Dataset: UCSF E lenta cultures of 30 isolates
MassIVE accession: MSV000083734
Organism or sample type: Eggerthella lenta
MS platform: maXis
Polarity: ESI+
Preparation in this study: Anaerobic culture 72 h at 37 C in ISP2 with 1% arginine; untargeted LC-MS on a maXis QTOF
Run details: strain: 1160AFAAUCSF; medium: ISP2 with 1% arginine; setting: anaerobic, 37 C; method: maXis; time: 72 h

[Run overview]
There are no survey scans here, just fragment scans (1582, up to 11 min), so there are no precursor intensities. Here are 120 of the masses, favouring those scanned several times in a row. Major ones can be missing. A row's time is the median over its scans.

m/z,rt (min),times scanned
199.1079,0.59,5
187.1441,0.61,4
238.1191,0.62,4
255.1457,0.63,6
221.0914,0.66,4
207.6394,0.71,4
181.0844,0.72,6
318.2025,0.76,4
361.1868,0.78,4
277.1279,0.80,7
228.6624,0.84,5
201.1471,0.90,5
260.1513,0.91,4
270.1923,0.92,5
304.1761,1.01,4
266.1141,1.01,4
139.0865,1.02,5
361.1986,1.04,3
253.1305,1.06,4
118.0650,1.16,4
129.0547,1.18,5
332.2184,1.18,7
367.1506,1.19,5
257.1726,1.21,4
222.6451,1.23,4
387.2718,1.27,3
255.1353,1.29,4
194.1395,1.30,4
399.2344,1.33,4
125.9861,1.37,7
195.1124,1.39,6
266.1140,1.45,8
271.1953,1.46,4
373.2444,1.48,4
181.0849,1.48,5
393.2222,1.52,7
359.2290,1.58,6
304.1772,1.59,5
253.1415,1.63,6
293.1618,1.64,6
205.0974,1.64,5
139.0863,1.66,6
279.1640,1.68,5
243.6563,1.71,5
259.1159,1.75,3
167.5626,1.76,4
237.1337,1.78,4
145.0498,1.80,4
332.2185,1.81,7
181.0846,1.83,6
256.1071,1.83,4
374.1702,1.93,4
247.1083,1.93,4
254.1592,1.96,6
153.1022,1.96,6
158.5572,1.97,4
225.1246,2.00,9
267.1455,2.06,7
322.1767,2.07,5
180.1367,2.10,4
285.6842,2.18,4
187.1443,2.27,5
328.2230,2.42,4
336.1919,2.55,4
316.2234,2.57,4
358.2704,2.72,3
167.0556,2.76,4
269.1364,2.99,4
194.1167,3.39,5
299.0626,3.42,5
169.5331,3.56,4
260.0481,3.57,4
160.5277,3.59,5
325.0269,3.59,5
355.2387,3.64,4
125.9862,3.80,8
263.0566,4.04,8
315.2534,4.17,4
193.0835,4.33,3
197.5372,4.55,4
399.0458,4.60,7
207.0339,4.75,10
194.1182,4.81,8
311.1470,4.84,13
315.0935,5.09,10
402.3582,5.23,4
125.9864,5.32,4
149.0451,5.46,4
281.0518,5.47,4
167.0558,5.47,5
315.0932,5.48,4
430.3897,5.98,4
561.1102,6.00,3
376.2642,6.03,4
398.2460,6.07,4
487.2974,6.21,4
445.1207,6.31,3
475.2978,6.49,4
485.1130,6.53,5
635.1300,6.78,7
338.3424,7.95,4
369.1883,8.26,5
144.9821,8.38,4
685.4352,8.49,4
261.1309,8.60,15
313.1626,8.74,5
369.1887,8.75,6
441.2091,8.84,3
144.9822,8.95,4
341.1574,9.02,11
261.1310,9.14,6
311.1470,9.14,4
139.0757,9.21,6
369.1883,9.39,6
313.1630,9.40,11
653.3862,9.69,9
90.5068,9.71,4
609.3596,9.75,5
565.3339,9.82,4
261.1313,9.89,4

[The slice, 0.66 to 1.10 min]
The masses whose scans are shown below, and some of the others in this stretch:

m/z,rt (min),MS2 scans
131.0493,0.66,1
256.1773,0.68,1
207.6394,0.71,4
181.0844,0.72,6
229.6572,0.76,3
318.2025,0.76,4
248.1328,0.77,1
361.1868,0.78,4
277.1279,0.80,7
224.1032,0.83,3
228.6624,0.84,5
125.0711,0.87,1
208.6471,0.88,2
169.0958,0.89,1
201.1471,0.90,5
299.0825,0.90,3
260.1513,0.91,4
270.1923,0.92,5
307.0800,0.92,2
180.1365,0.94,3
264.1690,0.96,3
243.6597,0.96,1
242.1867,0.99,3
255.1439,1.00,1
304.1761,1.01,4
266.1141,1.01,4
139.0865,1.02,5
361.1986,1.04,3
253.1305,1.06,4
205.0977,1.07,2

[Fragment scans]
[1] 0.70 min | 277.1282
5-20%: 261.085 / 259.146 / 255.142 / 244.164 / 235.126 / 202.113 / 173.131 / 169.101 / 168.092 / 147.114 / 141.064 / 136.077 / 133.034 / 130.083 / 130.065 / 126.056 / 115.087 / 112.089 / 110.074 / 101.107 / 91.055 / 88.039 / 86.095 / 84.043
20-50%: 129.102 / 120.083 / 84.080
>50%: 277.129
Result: Best ion formula, uncertain: C11H18N4NaO3+. This ion alone may not settle the call.

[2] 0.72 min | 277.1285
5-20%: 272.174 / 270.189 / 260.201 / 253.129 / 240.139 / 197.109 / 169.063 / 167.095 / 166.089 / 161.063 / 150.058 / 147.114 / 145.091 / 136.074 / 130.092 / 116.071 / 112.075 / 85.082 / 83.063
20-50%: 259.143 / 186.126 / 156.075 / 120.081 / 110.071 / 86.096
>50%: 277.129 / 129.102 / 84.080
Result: Best ion formula, uncertain: C11H18N4NaO3+. This ion alone may not settle the call. (p = 0.67).
Peak assignments:
  84.080 C5H10N+ (C6H8N3NaO3 lost)
  86.096 C5H12N+ (C6H6N3NaO3 lost)
  110.071 C5H8N3+ (C6H10NNaO3 lost)
  116.071 C5H10NO2+ (C6H8N3NaO lost)
  120.081 C8H10N+ (C3H8N3NaO3 lost)
  129.102 C6H13N2O+ (C5H5N2NaO2 lost)
  156.075 C4H11N3NaO2+ (C7H7NO lost)
  167.095 C9H13NO2+•
  253.129 C11H17N4O3+ (HNa lost)
  277.129 precursor

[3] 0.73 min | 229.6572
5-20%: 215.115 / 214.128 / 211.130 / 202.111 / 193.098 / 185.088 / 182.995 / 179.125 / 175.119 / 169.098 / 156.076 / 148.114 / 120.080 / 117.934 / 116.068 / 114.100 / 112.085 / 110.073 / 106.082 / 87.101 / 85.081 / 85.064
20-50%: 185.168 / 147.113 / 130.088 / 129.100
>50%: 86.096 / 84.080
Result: Unassigned.

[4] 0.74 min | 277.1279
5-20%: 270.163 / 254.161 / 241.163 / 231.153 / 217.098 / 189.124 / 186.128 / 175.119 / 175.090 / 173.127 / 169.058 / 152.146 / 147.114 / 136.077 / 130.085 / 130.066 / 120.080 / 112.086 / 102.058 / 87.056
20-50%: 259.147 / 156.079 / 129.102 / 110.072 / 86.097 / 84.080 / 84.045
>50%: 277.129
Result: Ion formula C11H18N4NaO3+; adduct and structure open. This ion alone may not settle the call. (p = 0.92).
Peak assignments:
  84.045 C4H6NO+ (C7H12N3NaO2 lost)
  84.080 C5H10N+ (C6H8N3NaO3 lost)
  86.097 C5H12N+ (C6H6N3NaO3 lost)
  87.056 C3H7N2O+ (C8H11N2NaO2 lost)
  110.072 C5H8N3+ (C6H10NNaO3 lost)
  112.086 C5H10N3+ (C6H8NNaO3 lost)
  120.080 C8H10N+ (C3H8N3NaO3 lost)
  129.102 C6H13N2O+ (C5H5N2NaO2 lost)
  130.066 C9H8N+
  156.079 C9H11NNa+ (C2H7N3O3 lost)
  169.058 C5H10N2NaO3+ (C6H8N2 lost)
  175.119 C6H15N4O2+ (C5H3NaO lost)
  189.124 C8H17N2O3+ (C3HN2Na lost)
  277.129 precursor

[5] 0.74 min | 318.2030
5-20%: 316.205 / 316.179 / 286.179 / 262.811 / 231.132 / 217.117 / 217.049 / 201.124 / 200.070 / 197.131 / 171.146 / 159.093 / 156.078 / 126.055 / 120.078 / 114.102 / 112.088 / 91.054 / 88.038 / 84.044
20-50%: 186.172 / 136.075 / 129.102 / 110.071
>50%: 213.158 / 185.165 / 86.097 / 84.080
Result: Best ion formula, uncertain: C14H28N3O5+. (p = 0.60).
Peak assignments:
  84.044 C4H6NO+
  84.080 C5H10N+
  86.097 C5H12N+
  91.054 C7H7+
  110.071 C5H8N3+
  112.088 C5H10N3+
  126.055 C6H8NO2+ (C8H20N2O3 lost)
  129.102 C6H13N2O+ (C8H15NO4 lost)
  156.078 C6H10N3O2+ (C8H18O3 lost)
  159.093 C10H11N2+
  185.165 C10H21N2O+ (C4H7NO4 lost)
  201.124 C9H17N2O3+ (C5H11NO2 lost)
Candidates for C14H27N3O5 [M+H]+, with the chance of each:
  Leu-Val-Ser, CC(C)CC(N)C(=O)NC(C(=O)NC(CO)C(=O)O)C(C)C (13%)
  Val-Ile-Ser, CCC(C)C(NC(=O)C(N)C(C)C)C(=O)NC(CO)C(=O)O (10%)
  Val-Leu-Ser, CC(C)CC(NC(=O)C(N)C(C)C)C(=O)NC(CO)C(=O)O (9%)
  Ile-Val-Ser, CCC(C)C(N)C(=O)NC(C(=O)NC(CO)C(=O)O)C(C)C (7%)
  not listed (61%)

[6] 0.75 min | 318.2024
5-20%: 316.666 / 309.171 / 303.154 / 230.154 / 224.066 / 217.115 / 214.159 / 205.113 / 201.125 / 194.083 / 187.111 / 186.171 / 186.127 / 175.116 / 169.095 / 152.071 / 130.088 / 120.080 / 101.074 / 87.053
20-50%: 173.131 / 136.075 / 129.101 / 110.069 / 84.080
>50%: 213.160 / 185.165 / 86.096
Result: Best ion formula, uncertain: C14H28N3O5+. (p = 0.58).
Peak assignments:
  84.080 C5H10N+
  86.096 C5H12N+
  136.075 C8H10NO+
  152.071 C8H10NO2+
  185.165 C10H21N2O+ (C4H7NO4 lost)
  186.127 C13H16N+
  187.111 C11H13N3+•
  201.125 C9H17N2O3+ (C5H11NO2 lost)
  213.160 C11H21N2O2+ (C3H7NO3 lost)
Candidates for C14H27N3O5 [M+H]+, with the chance of each:
  Val-Leu-Ser, CC(C)CC(NC(=O)C(N)C(C)C)C(=O)NC(CO)C(=O)O (10%)
  Leu-Val-Ser, CC(C)CC(N)C(=O)NC(C(=O)NC(CO)C(=O)O)C(C)C (9%)
  Val-Ile-Ser, CCC(C)C(NC(=O)C(N)C(C)C)C(=O)NC(CO)C(=O)O (8%)
  Ile-Val-Ser, CCC(C)C(N)C(=O)NC(C(=O)NC(CO)C(=O)O)C(C)C (5%)
  Leu-Ser-Val, CC(C)CC(N)C(=O)NC(CO)C(=O)NC(C(=O)O)C(C)C (4%)
  not listed (64%)

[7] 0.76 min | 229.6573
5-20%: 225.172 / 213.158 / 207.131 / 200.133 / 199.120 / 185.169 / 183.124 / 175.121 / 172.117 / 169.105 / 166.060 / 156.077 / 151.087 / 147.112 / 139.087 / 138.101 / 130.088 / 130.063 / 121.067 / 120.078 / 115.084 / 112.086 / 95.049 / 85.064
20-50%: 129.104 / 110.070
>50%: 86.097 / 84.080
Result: Unknown.

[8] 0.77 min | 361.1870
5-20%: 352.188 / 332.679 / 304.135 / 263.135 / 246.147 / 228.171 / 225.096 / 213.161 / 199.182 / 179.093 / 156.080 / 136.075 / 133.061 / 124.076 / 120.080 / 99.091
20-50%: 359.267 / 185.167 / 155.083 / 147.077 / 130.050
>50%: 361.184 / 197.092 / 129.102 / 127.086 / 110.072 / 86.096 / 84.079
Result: By mass alone: 130.050 C5H8NO3+, 120.080 C8H10N+, 99.091 C5H11N2+, 86.096 C5H12N+. Possible markers: 120.080 (phenylalanine immonium), 86.096 (leucine or isoleucine immonium). Ranked ion formulas (unconfirmed): C18H25N4O4+, score 0.14.

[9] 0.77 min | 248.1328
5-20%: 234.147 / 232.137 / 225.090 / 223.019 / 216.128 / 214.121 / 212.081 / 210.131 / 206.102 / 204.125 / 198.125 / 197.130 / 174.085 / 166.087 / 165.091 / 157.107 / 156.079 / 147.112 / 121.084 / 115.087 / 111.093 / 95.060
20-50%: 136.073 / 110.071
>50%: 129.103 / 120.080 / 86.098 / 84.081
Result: By mass alone: 110.071 C5H8N3+, 84.081 C5H10N+. Possible markers: 110.071 (histidine immonium), 84.081 (lysine or pipecolate immonium).

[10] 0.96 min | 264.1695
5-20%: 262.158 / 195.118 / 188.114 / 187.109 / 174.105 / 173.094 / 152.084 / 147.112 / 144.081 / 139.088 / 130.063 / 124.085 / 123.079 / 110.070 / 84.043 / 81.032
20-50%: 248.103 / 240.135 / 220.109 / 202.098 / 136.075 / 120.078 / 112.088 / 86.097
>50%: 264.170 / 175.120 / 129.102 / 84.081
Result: Ion formula C12H23N3NaO2+; adduct and structure open. This ion alone may not settle the call. (p = 0.91).
Peak assignments:
  84.043 C2H7NNaO+ (C10H16N2O lost)
  84.081 C5H10N+ (C7H13N2NaO2 lost)
  86.097 C5H12N+ (C7H11N2NaO2 lost)
  112.088 C5H10N3+ (C7H13NaO2 lost)
  120.078 C6H11NNa+ (C6H12N2O2 lost)
  124.085 C4H11N3Na+ (C8H12O2 lost)
  129.102 C6H13N2O+ (C6H10NNaO lost)
  130.063 C7H9NNa+ (C5H14N2O2 lost)
  136.075 C8H10NO+
  139.088 C7H11N2O+ (C5H12NNaO lost)
  144.081 C10H10N+
  152.084 C9H12O2+•
  173.094 C10H14NaO+ (C2H9N3O lost)
  175.120 C9H16N2Na+ (C3H7NO2 lost)
  187.109 C11H16NaO+ (CH7N3O lost)
  264.170 precursor

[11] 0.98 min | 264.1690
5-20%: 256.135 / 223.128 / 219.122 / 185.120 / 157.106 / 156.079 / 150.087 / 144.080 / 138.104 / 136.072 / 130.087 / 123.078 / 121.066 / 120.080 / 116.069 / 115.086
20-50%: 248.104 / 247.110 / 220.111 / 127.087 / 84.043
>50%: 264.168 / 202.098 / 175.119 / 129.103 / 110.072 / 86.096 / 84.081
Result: Ion formula C12H23N3NaO2+; adduct and structure open. This ion alone may not settle the call. (p = 0.93).
Peak assignments:
  84.081 C5H10N+ (C7H13N2NaO2 lost)
  86.096 C5H12N+ (C7H11N2NaO2 lost)
  110.072 C5H8N3+ (C7H15NaO2 lost)
  120.080 C6H11NNa+ (C6H12N2O2 lost)
  121.066 C8H9O+
  123.078 C6H12NaO+ (C6H11N3O lost)
  127.087 C6H11N2O+ (C6H12NNaO lost)
  129.103 C6H13N2O+ (C6H10NNaO lost)
  130.087 C6H12NO2+ (C6H11N2Na lost)
  144.080 C10H10N+
  264.168 precursor

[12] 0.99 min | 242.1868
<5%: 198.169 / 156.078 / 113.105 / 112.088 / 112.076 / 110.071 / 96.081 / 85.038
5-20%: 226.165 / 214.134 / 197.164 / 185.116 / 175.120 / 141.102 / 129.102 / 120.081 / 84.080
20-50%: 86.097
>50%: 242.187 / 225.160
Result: Ion C12H24N3O2+, likely [M+H]+ of C12H23N3O2; structure open. (p = 0.85).
Peak assignments:
  84.080 C5H10N+ (C7H14N2O2 lost)
  86.097 C5H12N+ (C7H12N2O2 lost)
  96.081 C6H10N+ (C6H14N2O2 lost)
  110.071 C5H8N3+ (C7H16O2 lost)
  112.076 C6H10NO+ (C6H14N2O lost)
  120.081 C8H10N+
  129.102 C6H13N2O+ (C6H11NO lost)
  141.102 C7H13N2O+ (C5H11NO lost)
  156.078 C6H10N3O2+ (C6H14 lost)
  197.164 C11H21N2O+ (CH3NO lost)
  225.160 C12H21N2O2+ (NH3 lost)
  242.187 precursor
Candidates for C12H23N3O2 [M+H]+, with the chance of each:
  3-(4-aminobutyl)-6-(2-methylpropyl)piperazine-2,5-dione, CC(C)CC1NC(=O)C(CCCCN)NC1=O (11%)
  3-(4-aminobutyl)-6-[(2S)-butan-2-yl]piperazine-2,5-dione, CCC(C)C1NC(=O)C(CCCCN)NC1=O (in silico) (3%)
  not listed (86%)

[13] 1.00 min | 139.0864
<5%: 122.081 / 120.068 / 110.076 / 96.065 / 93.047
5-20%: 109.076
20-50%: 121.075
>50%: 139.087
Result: Ion C7H11N2O+, likely [M+H]+ of C7H10N2O; structure open. (p = 0.91).
Peak assignments:
  109.076 C6H9N2+ (CH2O lost)
  120.068 C7H8N2+•
  121.075 C7H9N2+ (H2O lost)
  139.087 precursor
Candidates for C7H10N2O [M+H]+, with the chance of each:
  2-(3-methylpyrazin-2-yl)ethanol, Cc1nccnc1CCO (30%)
  2-(6-methylpyrazin-2-yl)ethanol, Cc1cncc(CCO)n1 (21%)
  2-(5-methylpyrazin-2-yl)ethanol, Cc1cnc(CCO)cn1 (5%)
  3-(2-methyl-1H-imidazol-5-yl)prop-2-en-1-ol, Cc1ncc(C=CCO)[nH]1 (3%)
  not listed (41%)

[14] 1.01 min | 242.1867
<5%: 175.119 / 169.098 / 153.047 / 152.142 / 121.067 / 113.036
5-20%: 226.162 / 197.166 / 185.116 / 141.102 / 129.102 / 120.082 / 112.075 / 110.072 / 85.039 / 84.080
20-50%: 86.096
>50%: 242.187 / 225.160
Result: Ion C12H24N3O2+, likely [M+H]+ of C12H23N3O2; structure open. (p = 0.72).
Peak assignments:
  84.080 C5H10N+ (C7H14N2O2 lost)
  85.039 C3H5N2O+ (C9H19NO lost)
  86.096 C5H12N+ (C7H12N2O2 lost)
  110.072 C5H8N3+ (C7H16O2 lost)
  120.082 C8H10N+
  129.102 C6H13N2O+ (C6H11NO lost)
  141.102 C7H13N2O+ (C5H11NO lost)
  169.098 C8H13N2O2+ (C4H11N lost)
  197.166 C11H21N2O+ (CH3NO lost)
  225.160 C12H21N2O2+ (NH3 lost)
  242.187 precursor
Candidates for C12H23N3O2 [M+H]+, with the chance of each:
  3-(4-aminobutyl)-6-(2-methylpropyl)piperazine-2,5-dione, CC(C)CC1NC(=O)C(CCCCN)NC1=O (40%)
  3-(4-aminobutyl)-6-[(2S)-butan-2-yl]piperazine-2,5-dione, CCC(C)C1NC(=O)C(CCCCN)NC1=O (in silico) (10%)
  not listed (50%)

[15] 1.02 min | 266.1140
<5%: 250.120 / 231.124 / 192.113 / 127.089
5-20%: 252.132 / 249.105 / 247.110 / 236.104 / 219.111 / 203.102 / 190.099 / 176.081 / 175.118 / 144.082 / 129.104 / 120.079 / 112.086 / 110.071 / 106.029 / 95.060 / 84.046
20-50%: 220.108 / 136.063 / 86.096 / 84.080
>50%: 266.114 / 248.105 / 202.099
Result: Best ion formula, uncertain: C12H16N3O4+. (p = 0.60).
Peak assignments:
  84.046 C4H6NO+ (C8H10N2O3 lost)
  84.080 C5H10N+ (C7H6N2O4 lost)
  86.096 C5H12N+ (C7H4N2O4 lost)
  95.060 C5H7N2+ (C7H9NO4 lost)
  106.029 C6H4NO+ (C6H12N2O3 lost)
  110.071 C5H8N3+ (C7H8O4 lost)
  136.063 C7H8N2O+•
  176.081 C9H10N3O+ (C3H6O3 lost)
  192.113 C10H14N3O+ (C2H2O3 lost)
  202.099 C11H12N3O+ (CH2O2 + H2O lost)
  220.108 C11H14N3O2+ (CH2O2 lost)
  236.104 C11H14N3O3+ (CH2O lost)
  248.105 C12H14N3O3+ (H2O lost)
  266.114 precursor
Candidates for C12H15N3O4 [M+H]+, with the chance of each:
  O=C(O)C(Cc1cnc[nH]1)NCc1ccc(CO)o1 (19%)
  not listed (81%)

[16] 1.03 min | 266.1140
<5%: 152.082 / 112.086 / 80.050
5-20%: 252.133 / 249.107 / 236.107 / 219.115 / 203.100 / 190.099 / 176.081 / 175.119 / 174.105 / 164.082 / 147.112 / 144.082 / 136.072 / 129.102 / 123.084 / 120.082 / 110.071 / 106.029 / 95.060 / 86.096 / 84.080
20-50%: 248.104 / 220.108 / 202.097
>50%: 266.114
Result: Ion C12H16N3O4+, likely [M+H]+ of C12H15N3O4; structure open. (p = 0.84).
Peak assignments:
  80.050 C5H6N+ (C7H10N2O4 lost)
  86.096 C5H12N+ (C7H4N2O4 lost)
  95.060 C5H7N2+ (C7H9NO4 lost)
  106.029 C6H4NO+ (C6H12N2O3 lost)
  110.071 C5H8N3+ (C7H8O4 lost)
  120.082 C8H10N+ (C4H6N2O4 lost)
  129.102 C6H13N2O+ (C6H3NO3 lost)
  136.072 C3H10N3O3+ (C9H6O lost)
  144.082 C10H10N+ (C2H6N2O4 lost)
  152.082 C7H10N3O+ (C5H6O3 lost)
  164.082 C8H10N3O+ (C4H6O3 lost)
  202.097 C11H12N3O+ (CH2O2 + H2O lost)
  220.108 C11H14N3O2+ (CH2O2 lost)
  248.104 C12H14N3O3+ (H2O lost)
  266.114 precursor

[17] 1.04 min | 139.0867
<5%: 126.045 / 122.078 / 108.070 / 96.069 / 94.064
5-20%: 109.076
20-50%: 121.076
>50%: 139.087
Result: Ion C7H11N2O+, likely [M+H]+ of C7H10N2O; structure open. (p = 0.93).
Peak assignments:
  109.076 C6H9N2+ (CH2O lost)
  121.076 C7H9N2+ (H2O lost)
  139.087 precursor
Candidates for C7H10N2O [M+H]+, with the chance of each:
  2-(3-methylpyrazin-2-yl)ethanol, Cc1nccnc1CCO (30%)
  2-(6-methylpyrazin-2-yl)ethanol, Cc1cncc(CCO)n1 (21%)
  2-(5-methylpyrazin-2-yl)ethanol, Cc1cnc(CCO)cn1 (5%)
  3-(2-methyl-1H-imidazol-5-yl)prop-2-en-1-ol, Cc1ncc(C=CCO)[nH]1 (3%)
  not listed (41%)

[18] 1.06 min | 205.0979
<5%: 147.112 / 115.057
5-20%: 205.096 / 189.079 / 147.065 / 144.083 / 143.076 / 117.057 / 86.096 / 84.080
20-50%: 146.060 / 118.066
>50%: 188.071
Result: Formula C11H12N2O2, ion [M+H]+. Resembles Tryptophan (NC(Cc1c[nH]c2ccccc12)C(=O)O) but not peak for peak; possibly an isomer. The isomer O=C(O)CNCc1c[nH]c2ccccc12 fits about as well.
Peak assignments:
  118.066 C8H8N+ (C3H5NO2 lost)
  146.060 C9H8NO+ (C2H5NO lost)
  188.071 C11H10NO2+ (NH3 lost)
  205.096 precursor

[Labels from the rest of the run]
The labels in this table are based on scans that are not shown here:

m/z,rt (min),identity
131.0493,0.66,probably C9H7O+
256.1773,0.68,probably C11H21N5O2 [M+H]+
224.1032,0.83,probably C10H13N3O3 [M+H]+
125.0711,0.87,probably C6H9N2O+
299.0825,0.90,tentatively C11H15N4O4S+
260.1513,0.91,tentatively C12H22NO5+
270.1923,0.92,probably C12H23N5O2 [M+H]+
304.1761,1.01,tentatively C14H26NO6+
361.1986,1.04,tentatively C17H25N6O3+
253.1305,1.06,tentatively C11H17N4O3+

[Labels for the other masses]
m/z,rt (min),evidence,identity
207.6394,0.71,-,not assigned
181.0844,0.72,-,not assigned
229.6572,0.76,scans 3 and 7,not assigned
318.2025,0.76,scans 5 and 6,tentatively C14H28N3O5+
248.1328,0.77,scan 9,not assigned
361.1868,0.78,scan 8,not assigned
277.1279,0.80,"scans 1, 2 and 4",tentatively C11H18N4NaO3+
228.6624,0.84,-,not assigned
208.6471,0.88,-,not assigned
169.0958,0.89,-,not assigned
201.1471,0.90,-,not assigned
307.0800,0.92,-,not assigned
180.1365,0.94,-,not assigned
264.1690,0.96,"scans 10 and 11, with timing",probably [M+Na]+ of the molecule that gives 242.1867 (C12H23N3O2)
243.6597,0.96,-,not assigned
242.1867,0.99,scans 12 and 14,probably C12H23N3O2 [M+H]+
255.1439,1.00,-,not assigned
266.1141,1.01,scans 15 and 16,probably C12H15N3O4 [M+H]+
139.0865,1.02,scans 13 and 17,probably C7H10N2O [M+H]+
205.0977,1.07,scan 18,"tentatively Tryptophan or an isomer, C11H12N2O2 [M+H]+"

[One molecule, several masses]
- At 0.99 min, 2 masses probably come from one molecule, C12H23N3O2: 242.1867 [M+H]+ and 264.1690 [M+Na]+.